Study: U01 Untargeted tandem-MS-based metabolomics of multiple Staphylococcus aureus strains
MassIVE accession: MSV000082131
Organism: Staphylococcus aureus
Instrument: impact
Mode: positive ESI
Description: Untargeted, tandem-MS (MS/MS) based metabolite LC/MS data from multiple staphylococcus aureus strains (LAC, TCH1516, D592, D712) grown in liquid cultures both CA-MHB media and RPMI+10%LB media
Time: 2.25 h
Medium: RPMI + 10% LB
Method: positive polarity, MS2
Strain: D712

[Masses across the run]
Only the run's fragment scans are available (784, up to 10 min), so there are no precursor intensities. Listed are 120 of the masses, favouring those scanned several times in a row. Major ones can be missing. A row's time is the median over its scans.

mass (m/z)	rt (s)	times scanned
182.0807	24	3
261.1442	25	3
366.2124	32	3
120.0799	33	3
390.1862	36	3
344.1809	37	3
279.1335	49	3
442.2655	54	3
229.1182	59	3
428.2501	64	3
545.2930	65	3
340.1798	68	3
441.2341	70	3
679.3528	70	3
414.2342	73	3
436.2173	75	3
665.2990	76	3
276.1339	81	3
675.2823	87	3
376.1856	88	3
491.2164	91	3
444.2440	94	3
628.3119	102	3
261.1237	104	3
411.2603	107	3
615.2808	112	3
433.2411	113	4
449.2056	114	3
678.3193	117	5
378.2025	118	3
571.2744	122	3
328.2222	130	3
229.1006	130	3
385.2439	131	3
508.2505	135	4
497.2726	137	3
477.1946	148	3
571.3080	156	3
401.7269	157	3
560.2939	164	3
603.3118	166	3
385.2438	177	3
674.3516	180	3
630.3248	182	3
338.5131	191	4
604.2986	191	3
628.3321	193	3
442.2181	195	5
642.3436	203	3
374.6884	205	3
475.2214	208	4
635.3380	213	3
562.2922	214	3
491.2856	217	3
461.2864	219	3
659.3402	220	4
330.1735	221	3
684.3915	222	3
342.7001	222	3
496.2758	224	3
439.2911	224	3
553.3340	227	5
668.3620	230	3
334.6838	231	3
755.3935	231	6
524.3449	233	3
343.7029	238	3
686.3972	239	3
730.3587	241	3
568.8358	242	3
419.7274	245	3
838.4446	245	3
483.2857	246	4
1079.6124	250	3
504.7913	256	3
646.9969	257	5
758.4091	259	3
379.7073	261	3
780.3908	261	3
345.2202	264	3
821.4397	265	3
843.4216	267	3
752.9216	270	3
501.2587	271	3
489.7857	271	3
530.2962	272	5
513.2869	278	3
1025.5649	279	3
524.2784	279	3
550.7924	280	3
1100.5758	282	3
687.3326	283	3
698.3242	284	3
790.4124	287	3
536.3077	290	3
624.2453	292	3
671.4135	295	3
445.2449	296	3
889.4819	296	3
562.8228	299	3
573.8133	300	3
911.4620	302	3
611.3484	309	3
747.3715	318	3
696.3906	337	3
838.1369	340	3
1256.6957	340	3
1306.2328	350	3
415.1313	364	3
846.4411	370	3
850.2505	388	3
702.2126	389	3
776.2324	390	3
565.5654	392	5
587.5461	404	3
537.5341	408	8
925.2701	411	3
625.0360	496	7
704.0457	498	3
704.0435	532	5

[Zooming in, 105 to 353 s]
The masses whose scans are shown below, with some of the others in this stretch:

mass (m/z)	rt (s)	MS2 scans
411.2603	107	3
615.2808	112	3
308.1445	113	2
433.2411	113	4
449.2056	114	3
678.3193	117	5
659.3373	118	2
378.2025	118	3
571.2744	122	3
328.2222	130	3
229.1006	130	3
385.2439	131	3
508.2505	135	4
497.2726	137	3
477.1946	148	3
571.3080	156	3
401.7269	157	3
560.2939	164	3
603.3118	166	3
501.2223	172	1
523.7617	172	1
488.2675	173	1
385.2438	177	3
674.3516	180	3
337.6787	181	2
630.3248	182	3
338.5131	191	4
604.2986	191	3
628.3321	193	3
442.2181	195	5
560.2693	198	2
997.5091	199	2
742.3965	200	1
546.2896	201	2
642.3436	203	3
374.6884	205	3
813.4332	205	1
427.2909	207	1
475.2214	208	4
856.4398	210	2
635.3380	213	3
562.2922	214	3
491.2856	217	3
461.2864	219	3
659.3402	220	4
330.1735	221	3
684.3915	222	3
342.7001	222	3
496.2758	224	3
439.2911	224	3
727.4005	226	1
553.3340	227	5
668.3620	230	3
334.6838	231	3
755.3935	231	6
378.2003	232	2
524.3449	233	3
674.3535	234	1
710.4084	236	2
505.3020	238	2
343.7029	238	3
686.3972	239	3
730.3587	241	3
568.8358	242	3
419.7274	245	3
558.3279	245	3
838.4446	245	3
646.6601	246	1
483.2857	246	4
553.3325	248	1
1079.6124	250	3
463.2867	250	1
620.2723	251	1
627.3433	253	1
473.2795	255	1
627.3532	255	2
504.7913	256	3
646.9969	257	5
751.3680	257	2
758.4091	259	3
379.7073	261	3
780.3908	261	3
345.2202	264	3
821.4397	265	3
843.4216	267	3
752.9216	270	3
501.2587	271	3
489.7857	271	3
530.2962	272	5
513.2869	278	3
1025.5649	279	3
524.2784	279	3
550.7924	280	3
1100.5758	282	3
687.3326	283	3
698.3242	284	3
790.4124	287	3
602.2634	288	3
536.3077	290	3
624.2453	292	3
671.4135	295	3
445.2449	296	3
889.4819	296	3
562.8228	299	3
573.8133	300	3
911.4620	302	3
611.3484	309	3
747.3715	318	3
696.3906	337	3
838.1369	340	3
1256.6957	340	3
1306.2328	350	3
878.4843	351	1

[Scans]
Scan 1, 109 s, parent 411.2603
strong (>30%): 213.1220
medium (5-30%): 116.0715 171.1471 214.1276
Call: Likely CC(C)C(N)C(=O)NC(C(=O)N1CCCC1C(=O)N1CCCC1C(=O)O)C(C)C or a close isomer (C20H34N4O5, [M+H]+). Confidence 0.78. Class: Polypeptides.
Assigned peaks: 171.1471 = C9H19N2O+ | 213.1220 = C10H17N2O3+

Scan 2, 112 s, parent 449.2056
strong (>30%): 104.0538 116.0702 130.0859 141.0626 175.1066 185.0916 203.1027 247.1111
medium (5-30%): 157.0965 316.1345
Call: Tentatively CSCCC(NC(=O)C(NC(=O)C(N)C(C)O)C(C)O)C(=O)N1CCCC1C(=O)O or a related isomer (C18H32N4O7S, [M+H]+). Confidence 0.58. Class: Carboxylic acids and derivatives.
Assigned peaks: 116.0702 = C5H10NO2+ | 130.0859 = C6H12NO2+ | 157.0965 = C7H13N2O2+ | 175.1066 = C7H15N2O3+ | 185.0916 = C8H13N2O3+ | 203.1027 = C8H15N2O4+ | 247.1111 = C10H19N2O3S+

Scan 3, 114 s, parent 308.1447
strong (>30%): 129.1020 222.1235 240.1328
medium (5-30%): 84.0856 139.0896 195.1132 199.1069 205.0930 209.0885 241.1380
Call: Tentatively Ritlecitinib, C=CC(=O)N1CC(Nc2ncnc3[nH]ccc23)CCC1C (C15H19N5O, [M+Na]+). This scan alone may not settle the call. Confidence 0.51.
Ranked candidates for C15H19N5O [M+Na]+: Ritlecitinib, C=CC(=O)N1CC(Nc2ncnc3[nH]ccc23)CCC1C 51% | none of these 49%
Assigned peaks: 129.1020 = C6H13N2O+

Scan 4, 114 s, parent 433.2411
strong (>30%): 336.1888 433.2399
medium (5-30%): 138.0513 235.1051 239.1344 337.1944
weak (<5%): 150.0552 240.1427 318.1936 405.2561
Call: Tentatively CC(C)C(N)C(=O)NC(C(=O)N1CCCC1C(=O)N1CCCC1C(=O)O)C(C)C or a related isomer (C20H34N4O5, [M+Na]+). Confidence 0.61. Class: Polypeptides.
Assigned peaks: 150.0552 = C8H8NO2+ | 433.2399 = C20H34N4NaO5+ (precursor)

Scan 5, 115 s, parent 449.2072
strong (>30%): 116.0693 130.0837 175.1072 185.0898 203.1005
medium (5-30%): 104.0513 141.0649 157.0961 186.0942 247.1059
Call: Tentatively CSCCC(NC(=O)C(NC(=O)C(N)C(C)O)C(C)O)C(=O)N1CCCC1C(=O)O or a related isomer (C18H32N4O7S, [M+H]+). Confidence 0.59. Class: Carboxylic acids and derivatives.
Assigned peaks: 104.0513 = C4H10NS+ | 116.0693 = C5H10NO2+ | 141.0649 = C6H9N2O2+ | 157.0961 = C7H13N2O2+ | 175.1072 = C7H15N2O3+ | 185.0898 = C8H13N2O3+ | 203.1005 = C8H15N2O4+

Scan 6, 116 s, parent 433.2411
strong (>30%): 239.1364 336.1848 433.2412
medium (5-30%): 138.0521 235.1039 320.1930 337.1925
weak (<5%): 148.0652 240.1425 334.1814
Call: Tentatively CC(C)C(N)C(=O)NC(C(=O)N1CCCC1C(=O)N1CCCC1C(=O)O)C(C)C or a related isomer (C20H34N4O5, [M+Na]+). Confidence 0.61. Class: Polypeptides. This scan alone may not settle the call.
Assigned peaks: 138.0521 = C5H9NNaO2+ | 336.1848 = C15H27N3NaO4+ | 433.2412 = C20H34N4NaO5+ (precursor)

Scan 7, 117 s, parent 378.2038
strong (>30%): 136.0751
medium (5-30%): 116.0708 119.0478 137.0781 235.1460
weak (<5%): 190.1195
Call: Likely Tyr-Val-Pro, CC(C)C(NC(=O)C(N)Cc1ccc(O)cc1)C(=O)N1CCCC1C(=O)O or a close isomer (C19H27N3O5, [M+H]+). Confidence 0.79. Class: Carboxylic acids and derivatives.
Assigned peaks: 116.0708 = C5H10NO2+ | 119.0478 = C8H7O+ | 136.0751 = C8H10NO+ | 235.1460 = C18H19+

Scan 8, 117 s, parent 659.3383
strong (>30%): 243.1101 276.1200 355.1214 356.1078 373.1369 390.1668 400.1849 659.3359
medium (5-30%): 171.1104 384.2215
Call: Likely formula C27H46N8O11 ([M+H]+, ion C27H47N8O11+). Confidence 0.90. Class: Polypeptides.

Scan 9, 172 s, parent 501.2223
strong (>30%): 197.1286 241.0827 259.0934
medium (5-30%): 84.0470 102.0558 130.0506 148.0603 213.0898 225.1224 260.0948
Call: Likely formula C21H32N4O10 ([M+H]+, ion C21H33N4O10+). Confidence 0.88. Class: Polypeptides.
Ranked candidates for C21H32N4O10 [M+H]+: CC(C)CC(NC(=O)C1CCC(=O)N1)C(=O)NC(CCC(=O)O)C(=O)NC(CCC(=O)O)C(=O)O (in silico) 8% | CCC(C)C(NC(=O)C1CCC(=O)N1)C(=O)NC(CCC(=O)O)C(=O)NC(CCC(=O)O)C(=O)O (in silico) 7% | none of these 85%
Assigned peaks: 102.0558 = C4H8NO2+ | 130.0506 = C5H8NO3+ | 148.0603 = C5H10NO4+ | 197.1286 = C10H17N2O2+ | 213.0898 = C14H13O2+ | 225.1224 = C11H17N2O3+

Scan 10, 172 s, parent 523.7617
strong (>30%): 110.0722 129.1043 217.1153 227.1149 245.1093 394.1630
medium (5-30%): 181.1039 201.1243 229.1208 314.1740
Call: Unknown.

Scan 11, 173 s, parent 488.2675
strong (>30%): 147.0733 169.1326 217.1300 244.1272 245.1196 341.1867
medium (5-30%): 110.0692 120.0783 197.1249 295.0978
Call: Tentative composition C21H38N5O8+. The call may need more than this one scan. Confidence 0.65.
Assigned peaks: 169.1326 = C9H17N2O+ | 197.1249 = C5H17N4O4+ | 244.1272 = C10H18N3O4+ | 341.1867 = C20H25N2O3+

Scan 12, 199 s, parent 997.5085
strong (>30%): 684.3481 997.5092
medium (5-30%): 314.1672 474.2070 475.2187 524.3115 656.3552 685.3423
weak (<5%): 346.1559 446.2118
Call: Likely formula C46H68N12O13 ([M+H]+, ion C46H69N12O13+). Confidence 0.72.
Ranked candidates for C46H68N12O13 [M+H]+: CC(C)CC(NC(=O)C1CCCN1C(=O)C(CCC(N)=O)NC(=O)C(Cc1cnc[nH]1)NC(=O)C1CCCN1C(=O)C1CCC(=O)N1)C(=O)N1CCCC1C(=O)N1CCCC1C(=O)NC(C(=O)O)C(C)O (in silico) 8% | CCC(C)C(NC(=O)C1CCCN1C(=O)C(CCC(N)=O)NC(=O)C(Cc1cnc[nH]1)NC(=O)C1CCCN1C(=O)C1CCC(=O)N1)C(=O)N1CCCC1C(=O)N1CCCC1C(=O)NC(C(=O)O)C(C)O (in silico) 3% | none of these 89%

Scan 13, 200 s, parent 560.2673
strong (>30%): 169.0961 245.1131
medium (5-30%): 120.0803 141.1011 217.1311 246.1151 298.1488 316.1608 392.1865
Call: Likely CC(N)C(=O)N1CCCC1C(=O)NC(Cc1ccccc1)C(=O)N1CCCC1C(=O)NC(CCC(=O)O)C(=O)O or a close isomer (C27H37N5O8, [M+H]+). Confidence 0.76. Class: Polypeptides.
Assigned peaks: 120.0803 = C8H10N+ | 141.1011 = C7H13N2O+ | 169.0961 = C8H13N2O2+ | 245.1131 = C10H17N2O5+ | 316.1608 = C12H22N5O5+ | 392.1865 = C24H26NO4+

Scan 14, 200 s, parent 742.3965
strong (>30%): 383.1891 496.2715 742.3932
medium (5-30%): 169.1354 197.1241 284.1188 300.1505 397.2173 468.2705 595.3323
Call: Likely formula C33H55N7O12 ([M+H]+, ion C33H56N7O12+). This scan alone may not settle the call. Confidence 0.79.
Ranked candidates for C33H55N7O12 [M+H]+: CCC(C)C(NC(=O)C(CCC(=O)O)NC(=O)CNC(=O)C1CCCN1C(=O)C(N)C(C)C)C(=O)NC(C(=O)NC(CCC(=O)O)C(=O)O)C(C)C 39% | none of these 61%
Assigned peaks: 197.1241 = C5H17N4O4+ | 595.3323 = C29H47N4O9+ | 742.3932 = C33H56N7O12+ (precursor)

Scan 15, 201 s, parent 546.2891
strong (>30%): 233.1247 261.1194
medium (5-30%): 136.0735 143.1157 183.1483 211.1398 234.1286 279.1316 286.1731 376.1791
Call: Tentatively CC(N)C(=O)NC(C(=O)N1CCCC1C(=O)NC(Cc1ccc(O)cc1)C(=O)N1CCCC1C(=O)O)C(C)C or a related isomer (C27H39N5O7, [M+H]+). Confidence 0.62. Class: Polypeptides.
Assigned peaks: 183.1483 = C10H19N2O+ | 211.1398 = C6H19N4O4+ | 279.1316 = C14H19N2O4+ | 376.1791 = C14H26N5O7+

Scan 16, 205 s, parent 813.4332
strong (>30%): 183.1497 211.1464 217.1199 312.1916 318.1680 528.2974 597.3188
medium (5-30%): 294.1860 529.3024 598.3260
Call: Likely formula C36H60N8O13 ([M+H]+, ion C36H61N8O13+). Confidence 0.81.
Assigned peaks: 183.1497 = C10H19N2O+ | 211.1464 = C16H19+

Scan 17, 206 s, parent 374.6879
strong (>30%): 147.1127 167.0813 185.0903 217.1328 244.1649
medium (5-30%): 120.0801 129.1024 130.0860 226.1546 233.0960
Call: Low-mass fragments fit 129.1024 C6H13N2O+, 120.0801 C8H10N+.

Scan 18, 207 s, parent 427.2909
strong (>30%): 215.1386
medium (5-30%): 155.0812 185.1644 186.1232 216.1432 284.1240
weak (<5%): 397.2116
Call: Likely formula C21H38N4O5 ([M+H]+, ion C21H39N4O5+). Confidence 0.89. Class: Polypeptides.
Ranked candidates for C21H38N4O5 [M+H]+: CC(C)CC(NC(=O)C(N)C(C)C)C(=O)N1CCCC1C(=O)NC(C(=O)O)C(C)C 17% | CCC(C)C(NC(=O)C(N)C(C)C)C(=O)N1CCCC1C(=O)NC(C(=O)O)C(C)C (in silico) 9% | none of these 74%
Assigned peaks: 155.0812 = C7H11N2O2+ | 185.1644 = C10H21N2O+ | 186.1232 = C8H16N3O2+ | 215.1386 = C10H19N2O3+ | 284.1240 = C12H18N3O5+

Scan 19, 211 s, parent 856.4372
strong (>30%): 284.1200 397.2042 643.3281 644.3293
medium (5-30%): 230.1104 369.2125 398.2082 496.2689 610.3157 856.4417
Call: Likely formula C37H61N9O14 ([M+H]+, ion C37H62N9O14+). Confidence 0.84. Class: Carboxylic acids and derivatives.
Ranked candidates for C37H61N9O14 [M+H]+: CCC(C)C(NC(=O)C(CCC(=O)O)NC(=O)CNC(=O)C1CCCN1C(=O)C(NC(=O)C(N)CC(N)=O)C(C)C)C(=O)NC(C(=O)NC(CCC(=O)O)C(=O)O)C(C)C (in silico) 7% | CC(C)CC(NC(=O)C(CCC(=O)O)NC(=O)CNC(=O)C1CCCN1C(=O)C(NC(=O)C(N)CC(N)=O)C(C)C)C(=O)NC(C(=O)NC(CCC(=O)O)C(=O)O)C(C)C (in silico) 4% | none of these 89%

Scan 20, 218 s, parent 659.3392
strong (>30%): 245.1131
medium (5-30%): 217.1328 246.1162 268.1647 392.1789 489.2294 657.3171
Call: Likely CC(NC(=O)C(N)C(C)C)C(=O)N1CCCC1C(=O)NC(Cc1ccccc1)C(=O)N1CCCC1C(=O)NC(CCC(=O)O)C(=O)O or a close isomer (C32H46N6O9, [M+H]+). Confidence 0.80. Class: Carboxylic acids and derivatives.
Assigned peaks: 217.1328 = C13H17N2O+ | 268.1647 = C13H22N3O3+

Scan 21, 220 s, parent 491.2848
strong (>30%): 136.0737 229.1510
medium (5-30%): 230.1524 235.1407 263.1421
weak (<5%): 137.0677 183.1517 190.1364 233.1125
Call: Ion formula C25H39N4O6+; adduct and structure open. Some main peaks are unassigned, so the spectrum may be mixed.

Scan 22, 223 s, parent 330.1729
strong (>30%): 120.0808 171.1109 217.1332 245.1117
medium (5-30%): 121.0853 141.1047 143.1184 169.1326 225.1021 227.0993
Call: Low-mass fragments fit 143.1184 C7H15N2O+, 120.0808 C8H10N+. Possible markers: 120.0808 (phenylalanine immonium).

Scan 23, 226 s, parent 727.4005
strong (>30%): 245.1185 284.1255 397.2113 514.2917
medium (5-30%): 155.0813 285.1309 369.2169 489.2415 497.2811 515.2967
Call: Tentative composition C32H55N8O11+. Confidence 0.88.
Assigned peaks: 155.0813 = C7H11N2O2+

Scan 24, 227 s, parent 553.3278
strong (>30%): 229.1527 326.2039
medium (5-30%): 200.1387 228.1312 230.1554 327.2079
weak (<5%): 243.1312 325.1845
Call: Tentatively CCC(C)C(NC(=O)C(N)CC(N)=O)C(=O)N1CCCC1C(=O)N1CCCC1C(=O)NC(CC(C)C)C(=O)O or a related isomer (C26H44N6O7, [M+H]+). Confidence 0.52. Class: Polypeptides.
Assigned peaks: 200.1387 = C9H18N3O2+ | 229.1527 = C11H21N2O3+ | 325.1845 = C15H25N4O4+

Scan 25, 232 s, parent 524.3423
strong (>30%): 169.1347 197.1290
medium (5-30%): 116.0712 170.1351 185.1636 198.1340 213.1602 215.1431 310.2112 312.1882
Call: Likely formula C26H45N5O6 ([M+H]+, ion C26H46N5O6+). Confidence 1.00. Class: Polypeptides.
Ranked candidates for C26H45N5O6 [M+H]+: CC(C)CC(NC(=O)C(N)C(C)C)C(=O)N1CCCC1C(=O)NC(C(=O)N1CCCC1C(=O)O)C(C)C 45% | CCC(C)C(NC(=O)C(N)C(C)C)C(=O)N1CCCC1C(=O)NC(C(=O)N1CCCC1C(=O)O)C(C)C (in silico) 5% | none of these 50%
Assigned peaks: 116.0712 = C5H10NO2+ | 185.1636 = C10H21N2O+ | 197.1290 = C10H17N2O2+ | 213.1602 = C11H21N2O2+ | 215.1431 = C15H19O+ | 310.2112 = C16H28N3O3+

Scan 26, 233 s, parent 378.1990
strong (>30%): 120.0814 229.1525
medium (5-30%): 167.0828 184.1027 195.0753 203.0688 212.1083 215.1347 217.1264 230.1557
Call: Tentative composition C19H28N3O5+. This scan alone may not settle the call. Confidence 0.69.
Assigned peaks: 120.0814 = C8H10N+ | 195.0753 = C9H11N2O3+ | 203.0688 = C12H11O3+ | 229.1525 = C11H21N2O3+

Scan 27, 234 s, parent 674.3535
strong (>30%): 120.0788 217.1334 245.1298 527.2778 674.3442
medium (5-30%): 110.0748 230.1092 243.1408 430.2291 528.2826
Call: Tentatively CC(C)C(NC(=O)C(CO)NC(=O)C(CCC(N)=O)NC(=O)C1CCCN1C(=O)C1CCCN1C(=O)C(N)Cc1ccccc1)C(=O)O or a related isomer (C32H47N7O9, [M+H]+). Confidence 0.60. Class: Polypeptides. This scan alone may not settle the call.
Assigned peaks: 120.0788 = C8H10N+ | 217.1334 = C13H17N2O+ | 245.1298 = C19H17+ | 674.3442 = C32H48N7O9+ (precursor)

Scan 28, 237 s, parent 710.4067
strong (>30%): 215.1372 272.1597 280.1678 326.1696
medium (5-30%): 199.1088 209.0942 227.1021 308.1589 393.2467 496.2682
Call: Tentatively CC(C)CC(NC(=O)C(NC(=O)C1CCCN1C(=O)C(N)CCC(=O)O)C(C)C)C(=O)NCC(=O)N1CCCC1C(=O)NC(C(=O)O)C(C)C or a related isomer (C33H55N7O10, [M+H]+). Confidence 0.63. Class: Polypeptides.
Assigned peaks: 209.0942 = C15H13O+ | 215.1372 = C10H19N2O3+ | 280.1678 = C19H22NO+ | 496.2682 = C18H38N7O9+

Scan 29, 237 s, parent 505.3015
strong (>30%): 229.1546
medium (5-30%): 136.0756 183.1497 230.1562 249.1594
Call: Tentatively CCC(C)C(NC(=O)C1CCCN1C(=O)C(NC(=O)C(N)Cc1ccc(O)cc1)C(C)CC)C(=O)O or a related isomer (C26H40N4O6, [M+H]+). Confidence 0.53. Class: Polypeptides.
Ranked candidates for C26H40N4O6 [M+H]+: CCC(C)C(NC(=O)C1CCCN1C(=O)C(NC(=O)C(N)Cc1ccc(O)cc1)C(C)CC)C(=O)O 38% | CCC(C)C(NC(=O)C1CCCN1C(=O)C(CC(C)C)NC(=O)C(N)Cc1ccc(O)cc1)C(=O)O (in silico) 3% | CCC(C)C(NC(=O)C(N)Cc1ccc(O)cc1)C(=O)N1CCCC1C(=O)NC(CC(C)C)C(=O)O (in silico) 3% | none of these 56%
Assigned peaks: 136.0756 = C8H10NO+ | 183.1497 = C10H19N2O+ | 229.1546 = C11H21N2O3+ | 249.1594 = C14H21N2O2+

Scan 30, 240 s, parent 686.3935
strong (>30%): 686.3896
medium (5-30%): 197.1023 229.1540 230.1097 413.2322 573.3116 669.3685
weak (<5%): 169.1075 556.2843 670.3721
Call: Tentatively CCC(C)C(NC(=O)C1CCCN1C(=O)C(Cc1ccccc1)NC(=O)C1CCCN1C(=O)CNC(=O)C(N)CCCNC(=N)N)C(=O)O or a related isomer (C33H51N9O7, [M+H]+). Confidence 0.60. Class: Polypeptides.
Assigned peaks: 169.1075 = C7H13N4O+ | 229.1540 = C11H21N2O3+ | 669.3685 = C33H49N8O7+ | 686.3896 = C33H52N9O7+ (precursor)

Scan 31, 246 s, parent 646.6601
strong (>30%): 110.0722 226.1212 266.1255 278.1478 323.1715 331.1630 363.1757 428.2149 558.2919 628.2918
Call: Unknown.

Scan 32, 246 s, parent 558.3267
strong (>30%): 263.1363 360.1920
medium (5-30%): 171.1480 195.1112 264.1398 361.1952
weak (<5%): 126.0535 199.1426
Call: Likely CC(C)C(N)C(=O)NC(C(=O)N1CCCC1C(=O)N1CCCC1C(=O)NC(Cc1ccccc1)C(=O)O)C(C)C or a close isomer (C29H43N5O6, [M+H]+). Confidence 0.79. Class: Polypeptides.
Assigned peaks: 126.0535 = C6H8NO2+ | 171.1480 = C9H19N2O+ | 195.1112 = C10H15N2O2+ | 199.1426 = C10H19N2O2+ | 360.1920 = C19H26N3O4+

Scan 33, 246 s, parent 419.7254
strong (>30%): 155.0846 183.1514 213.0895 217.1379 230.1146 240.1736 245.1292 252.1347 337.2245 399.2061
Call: Low-mass fragments fit 155.0846 C12H11+.

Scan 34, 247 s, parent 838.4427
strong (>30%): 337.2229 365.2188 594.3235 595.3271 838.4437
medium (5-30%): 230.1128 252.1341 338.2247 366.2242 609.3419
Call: Tentatively CCC(C)C(NC(=O)C1CCCN1C(=O)CNC(=O)C1CCCN1C(=O)C(Cc1ccccc1)NC(=O)C1CCCN1)C(=O)N1CCCC1C(=O)NC(CC(N)=O)C(=O)O or a related isomer (C41H59N9O10, [M+H]+). Confidence 0.52. Class: Peptidomimetics.
Assigned peaks: 252.1341 = C12H18N3O3+ | 838.4437 = C41H60N9O10+ (precursor)

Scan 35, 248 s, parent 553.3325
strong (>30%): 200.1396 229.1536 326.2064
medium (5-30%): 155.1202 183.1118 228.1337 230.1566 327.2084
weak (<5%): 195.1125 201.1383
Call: Tentatively CCC(C)C(NC(=O)C(N)CC(N)=O)C(=O)N1CCCC1C(=O)N1CCCC1C(=O)NC(CC(C)C)C(=O)O or a related isomer (C26H44N6O7, [M+H]+). Confidence 0.52. Class: Polypeptides.
Assigned peaks: 183.1118 = C9H15N2O2+ | 195.1125 = C10H15N2O2+ | 201.1383 = C13H17N2+ | 228.1337 = C10H18N3O3+ | 229.1536 = C11H21N2O3+ | 326.2064 = C16H28N3O4+

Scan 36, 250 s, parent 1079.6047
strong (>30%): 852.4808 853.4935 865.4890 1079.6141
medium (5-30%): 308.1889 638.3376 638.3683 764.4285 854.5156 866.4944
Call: Likely formula C49H82N12O15 ([M+H]+, ion C49H83N12O15+). Confidence 0.90. Class: Polypeptides. This scan alone may not settle the call.
Ranked candidates for C49H82N12O15 [M+H]+: CCC(C)C(NC(=O)C(N)CC(N)=O)C(=O)N1CCCC1C(=O)N1CCCC1C(=O)NC(CC(C)C)C(=O)NC(C(=O)NC(CCC(N)=O)C(=O)NC(C(=O)N1CCCC1C(=O)NC(C(=O)O)C(C)C)C(C)O)C(C)O 28% | none of these 72%
Assigned peaks: 308.1889 = C11H26N5O5+ | 1079.6141 = C49H83N12O15+ (precursor)

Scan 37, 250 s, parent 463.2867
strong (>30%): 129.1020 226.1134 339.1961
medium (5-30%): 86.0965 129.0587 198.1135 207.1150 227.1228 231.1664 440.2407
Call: Low-mass fragments fit 86.0965 C5H12N+. Possible markers: 86.0965 (leucine or isoleucine immonium).

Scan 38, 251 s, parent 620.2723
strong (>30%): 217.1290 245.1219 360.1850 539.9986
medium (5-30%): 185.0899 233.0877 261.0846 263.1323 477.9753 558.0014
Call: Likely formula C29H41N5O8S ([M+H]+, ion C29H42N5O8S+). Confidence 0.89. Class: Polypeptides. This scan alone may not settle the call.
Ranked candidates for C29H41N5O8S [M+H]+: CSCCC(NC(=O)C(N)CCC(=O)O)C(=O)N1CCCC1C(=O)NC(Cc1ccccc1)C(=O)N1CCCC1C(=O)O (in silico) 10% | none of these 90%
Assigned peaks: 217.1290 = C8H17N4O3+ | 233.0877 = C7H13N4O5+

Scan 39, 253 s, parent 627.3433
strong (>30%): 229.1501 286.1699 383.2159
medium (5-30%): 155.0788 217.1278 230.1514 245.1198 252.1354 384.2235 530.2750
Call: Tentative composition C32H47N6O7+. This scan alone may not settle the call. Confidence 0.68.
Ranked candidates for C32H46N6O7 [M+H]+: Isoleucine, L-prolyl-phenylalanyl-prolylglycyl-prolyl-, CCC(C)C(NC(=O)C1CCCN1C(=O)CNC(=O)C1CCCN1C(=O)C(Cc1ccccc1)NC(=O)C1CCCN1)C(=O)O 24% | none of these 76%
Assigned peaks: 217.1278 = C8H17N4O3+ | 286.1699 = C8H24N5O6+ | 530.2750 = C30H36N5O4+

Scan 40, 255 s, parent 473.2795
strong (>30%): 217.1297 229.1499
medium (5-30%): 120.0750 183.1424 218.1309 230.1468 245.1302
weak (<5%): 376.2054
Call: Tentative composition C25H37N4O5+. This scan alone may not settle the call. Some main peaks are unassigned, so the spectrum may be mixed.

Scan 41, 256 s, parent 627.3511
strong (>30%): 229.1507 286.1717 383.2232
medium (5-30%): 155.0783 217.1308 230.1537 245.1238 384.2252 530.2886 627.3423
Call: Likely Isoleucine, L-prolyl-phenylalanyl-prolylglycyl-prolyl-, CCC(C)C(NC(=O)C1CCCN1C(=O)CNC(=O)C1CCCN1C(=O)C(Cc1ccccc1)NC(=O)C1CCCN1)C(=O)O or a close isomer (C32H46N6O7, [M+H]+). Confidence 0.71. Class: Polypeptides.
Assigned peaks: 245.1238 = C9H17N4O4+ | 286.1717 = C8H24N5O6+ | 383.2232 = C13H31N6O7+ | 627.3423 = C32H47N6O7+ (precursor)

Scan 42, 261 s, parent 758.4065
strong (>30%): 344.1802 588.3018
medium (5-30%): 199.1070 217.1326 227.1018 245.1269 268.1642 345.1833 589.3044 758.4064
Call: Likely formula C37H55N7O10 ([M+H]+, ion C37H56N7O10+). Confidence 0.88. Class: Carboxylic acids and derivatives.
Ranked candidates for C37H55N7O10 [M+H]+: CC(NC(=O)C(N)C(C)C)C(=O)N1CCCC1C(=O)NC(Cc1ccccc1)C(=O)N1CCCC1C(=O)NC(CCC(=O)O)C(=O)NC(C(=O)O)C(C)C (in silico) 22% | none of these 78%
Assigned peaks: 199.1070 = C9H15N2O3+ | 217.1326 = C13H17N2O+ | 245.1269 = C14H17N2O2+ | 268.1642 = C13H22N3O3+ | 758.4064 = C37H56N7O10+ (precursor)

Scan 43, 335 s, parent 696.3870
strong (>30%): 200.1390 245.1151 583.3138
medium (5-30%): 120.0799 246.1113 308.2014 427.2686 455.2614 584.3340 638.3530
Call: Low-mass fragments fit 120.0799 C8H10N+.

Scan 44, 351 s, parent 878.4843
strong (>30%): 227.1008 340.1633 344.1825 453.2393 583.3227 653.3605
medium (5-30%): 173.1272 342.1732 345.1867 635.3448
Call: No confident match or formula.

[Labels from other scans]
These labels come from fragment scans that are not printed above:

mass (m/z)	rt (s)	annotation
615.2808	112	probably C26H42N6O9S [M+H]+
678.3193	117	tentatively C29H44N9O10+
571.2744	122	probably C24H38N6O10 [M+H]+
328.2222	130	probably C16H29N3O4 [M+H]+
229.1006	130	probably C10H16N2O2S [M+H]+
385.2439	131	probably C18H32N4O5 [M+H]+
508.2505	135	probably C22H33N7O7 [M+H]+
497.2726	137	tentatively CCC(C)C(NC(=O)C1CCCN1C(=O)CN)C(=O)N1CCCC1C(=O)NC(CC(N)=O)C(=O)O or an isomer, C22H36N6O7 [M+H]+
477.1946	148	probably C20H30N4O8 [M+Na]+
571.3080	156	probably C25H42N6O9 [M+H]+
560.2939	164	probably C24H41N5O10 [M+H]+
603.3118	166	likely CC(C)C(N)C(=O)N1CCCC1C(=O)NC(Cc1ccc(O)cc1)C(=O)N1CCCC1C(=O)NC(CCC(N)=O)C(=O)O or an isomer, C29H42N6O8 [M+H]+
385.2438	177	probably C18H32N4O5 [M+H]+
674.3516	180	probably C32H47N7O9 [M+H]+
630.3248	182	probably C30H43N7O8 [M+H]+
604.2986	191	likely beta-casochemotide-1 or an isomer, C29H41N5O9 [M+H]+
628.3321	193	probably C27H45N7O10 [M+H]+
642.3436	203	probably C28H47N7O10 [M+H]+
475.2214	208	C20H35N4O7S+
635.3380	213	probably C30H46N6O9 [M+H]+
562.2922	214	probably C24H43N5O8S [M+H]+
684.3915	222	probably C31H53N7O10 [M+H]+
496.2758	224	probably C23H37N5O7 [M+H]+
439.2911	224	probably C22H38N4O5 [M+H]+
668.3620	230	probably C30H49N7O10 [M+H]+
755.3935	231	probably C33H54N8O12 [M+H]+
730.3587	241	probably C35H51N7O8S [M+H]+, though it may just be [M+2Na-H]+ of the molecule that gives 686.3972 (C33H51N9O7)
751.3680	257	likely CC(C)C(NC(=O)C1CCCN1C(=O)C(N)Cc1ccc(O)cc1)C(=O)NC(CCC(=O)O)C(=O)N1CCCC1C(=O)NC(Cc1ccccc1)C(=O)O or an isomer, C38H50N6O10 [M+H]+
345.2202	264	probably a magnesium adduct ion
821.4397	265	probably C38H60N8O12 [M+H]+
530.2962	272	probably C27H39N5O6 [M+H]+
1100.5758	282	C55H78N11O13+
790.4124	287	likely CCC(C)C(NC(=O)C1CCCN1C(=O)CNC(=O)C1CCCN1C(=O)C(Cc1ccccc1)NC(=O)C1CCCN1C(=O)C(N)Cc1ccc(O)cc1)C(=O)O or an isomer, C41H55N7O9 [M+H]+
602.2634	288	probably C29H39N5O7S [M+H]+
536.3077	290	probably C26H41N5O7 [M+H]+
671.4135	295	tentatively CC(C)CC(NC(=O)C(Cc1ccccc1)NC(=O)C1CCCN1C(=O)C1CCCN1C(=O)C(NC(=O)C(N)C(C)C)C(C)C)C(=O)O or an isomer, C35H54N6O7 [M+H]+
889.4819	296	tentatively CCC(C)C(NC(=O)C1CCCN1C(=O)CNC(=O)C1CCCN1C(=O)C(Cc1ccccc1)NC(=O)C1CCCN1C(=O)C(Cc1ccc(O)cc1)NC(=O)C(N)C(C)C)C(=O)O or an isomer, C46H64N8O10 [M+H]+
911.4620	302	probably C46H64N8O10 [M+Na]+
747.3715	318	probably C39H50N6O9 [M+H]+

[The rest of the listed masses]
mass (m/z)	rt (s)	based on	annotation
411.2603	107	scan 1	likely CC(C)C(N)C(=O)NC(C(=O)N1CCCC1C(=O)N1CCCC1C(=O)O)C(C)C or an isomer, C20H34N4O5 [M+H]+
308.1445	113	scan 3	tentatively Ritlecitinib, C15H19N5O [M+Na]+
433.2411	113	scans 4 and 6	tentatively CC(C)C(N)C(=O)NC(C(=O)N1CCCC1C(=O)N1CCCC1C(=O)O)C(C)C or an isomer, C20H34N4O5 [M+Na]+
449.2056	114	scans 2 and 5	tentatively CSCCC(NC(=O)C(NC(=O)C(N)C(C)O)C(C)O)C(=O)N1CCCC1C(=O)O or an isomer, C18H32N4O7S [M+H]+
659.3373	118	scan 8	probably C27H46N8O11 [M+H]+
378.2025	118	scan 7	likely Tyr-Val-Pro or an isomer, C19H27N3O5 [M+H]+
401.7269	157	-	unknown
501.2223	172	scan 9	probably C21H32N4O10 [M+H]+
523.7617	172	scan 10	unknown
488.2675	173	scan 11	tentatively C21H38N5O8+
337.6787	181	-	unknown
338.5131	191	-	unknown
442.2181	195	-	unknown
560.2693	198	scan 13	likely CC(N)C(=O)N1CCCC1C(=O)NC(Cc1ccccc1)C(=O)N1CCCC1C(=O)NC(CCC(=O)O)C(=O)O or an isomer, C27H37N5O8 [M+H]+
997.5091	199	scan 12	probably C46H68N12O13 [M+H]+
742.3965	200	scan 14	probably C33H55N7O12 [M+H]+
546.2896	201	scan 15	tentatively CC(N)C(=O)NC(C(=O)N1CCCC1C(=O)NC(Cc1ccc(O)cc1)C(=O)N1CCCC1C(=O)O)C(C)C or an isomer, C27H39N5O7 [M+H]+
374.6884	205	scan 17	unknown
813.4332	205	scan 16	probably C36H60N8O13 [M+H]+
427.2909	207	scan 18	probably C21H38N4O5 [M+H]+
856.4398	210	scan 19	probably C37H61N9O14 [M+H]+
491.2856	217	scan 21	probably C25H39N4O6+ (the spectrum may be mixed)
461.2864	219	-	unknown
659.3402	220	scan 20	likely CC(NC(=O)C(N)C(C)C)C(=O)N1CCCC1C(=O)NC(Cc1ccccc1)C(=O)N1CCCC1C(=O)NC(CCC(=O)O)C(=O)O or an isomer, C32H46N6O9 [M+H]+
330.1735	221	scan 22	unknown
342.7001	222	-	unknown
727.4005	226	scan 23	tentatively C32H55N8O11+
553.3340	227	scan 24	tentatively CCC(C)C(NC(=O)C(N)CC(N)=O)C(=O)N1CCCC1C(=O)N1CCCC1C(=O)NC(CC(C)C)C(=O)O or an isomer, C26H44N6O7 [M+H]+
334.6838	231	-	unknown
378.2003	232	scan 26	tentatively C19H28N3O5+
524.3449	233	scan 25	probably C26H45N5O6 [M+H]+
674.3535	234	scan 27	tentatively CC(C)C(NC(=O)C(CO)NC(=O)C(CCC(N)=O)NC(=O)C1CCCN1C(=O)C1CCCN1C(=O)C(N)Cc1ccccc1)C(=O)O or an isomer, C32H47N7O9 [M+H]+
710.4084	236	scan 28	tentatively CC(C)CC(NC(=O)C(NC(=O)C1CCCN1C(=O)C(N)CCC(=O)O)C(C)C)C(=O)NCC(=O)N1CCCC1C(=O)NC(C(=O)O)C(C)C or an isomer, C33H55N7O10 [M+H]+
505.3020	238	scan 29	tentatively CCC(C)C(NC(=O)C1CCCN1C(=O)C(NC(=O)C(N)Cc1ccc(O)cc1)C(C)CC)C(=O)O or an isomer, C26H40N4O6 [M+H]+
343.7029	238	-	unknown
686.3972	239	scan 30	tentatively CCC(C)C(NC(=O)C1CCCN1C(=O)C(Cc1ccccc1)NC(=O)C1CCCN1C(=O)CNC(=O)C(N)CCCNC(=N)N)C(=O)O or an isomer, C33H51N9O7 [M+H]+
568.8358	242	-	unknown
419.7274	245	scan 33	unknown
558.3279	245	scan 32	likely CC(C)C(N)C(=O)NC(C(=O)N1CCCC1C(=O)N1CCCC1C(=O)NC(Cc1ccccc1)C(=O)O)C(C)C or an isomer, C29H43N5O6 [M+H]+
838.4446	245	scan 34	tentatively CCC(C)C(NC(=O)C1CCCN1C(=O)CNC(=O)C1CCCN1C(=O)C(Cc1ccccc1)NC(=O)C1CCCN1)C(=O)N1CCCC1C(=O)NC(CC(N)=O)C(=O)O or an isomer, C41H59N9O10 [M+H]+
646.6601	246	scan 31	unknown
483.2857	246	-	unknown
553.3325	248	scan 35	tentatively CCC(C)C(NC(=O)C(N)CC(N)=O)C(=O)N1CCCC1C(=O)N1CCCC1C(=O)NC(CC(C)C)C(=O)O or an isomer, C26H44N6O7 [M+H]+
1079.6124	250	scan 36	probably C49H82N12O15 [M+H]+
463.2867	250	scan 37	unknown
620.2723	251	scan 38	probably C29H41N5O8S [M+H]+
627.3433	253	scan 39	tentatively C32H47N6O7+
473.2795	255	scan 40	tentatively C25H37N4O5+ (the spectrum may be mixed)
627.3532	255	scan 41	likely Isoleucine, L-prolyl-phenylalanyl-prolylglycyl-prolyl- or an isomer, C32H46N6O7 [M+H]+
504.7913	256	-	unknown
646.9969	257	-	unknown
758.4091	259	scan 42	probably C37H55N7O10 [M+H]+
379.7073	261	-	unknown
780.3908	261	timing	probably [M+Na]+ of the molecule that gives 758.4091 (C37H55N7O10)
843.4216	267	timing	probably [M+Na]+ of the molecule that gives 821.4397 (C38H60N8O12)
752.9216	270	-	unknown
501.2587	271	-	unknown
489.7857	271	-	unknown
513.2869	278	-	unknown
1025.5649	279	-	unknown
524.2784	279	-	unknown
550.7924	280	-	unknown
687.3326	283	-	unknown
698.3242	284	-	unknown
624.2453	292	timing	probably [M+Na]+ of the molecule that gives 602.2634 (C29H39N5O7S)
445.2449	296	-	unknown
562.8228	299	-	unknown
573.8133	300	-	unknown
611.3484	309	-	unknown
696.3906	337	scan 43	unknown
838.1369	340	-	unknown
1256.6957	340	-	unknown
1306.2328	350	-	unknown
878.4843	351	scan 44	unknown

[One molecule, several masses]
- At 259 s, 2 masses probably come from one molecule, C37H55N7O10: 758.4091 [M+H]+ and 780.3908 [M+Na]+.
- At 265 s, 2 masses probably come from one molecule, C38H60N8O12: 821.4397 [M+H]+ and 843.4216 [M+Na]+.
- At 288 s, 2 masses probably come from one molecule, C29H39N5O7S: 602.2634 [M+H]+ and 624.2453 [M+Na]+.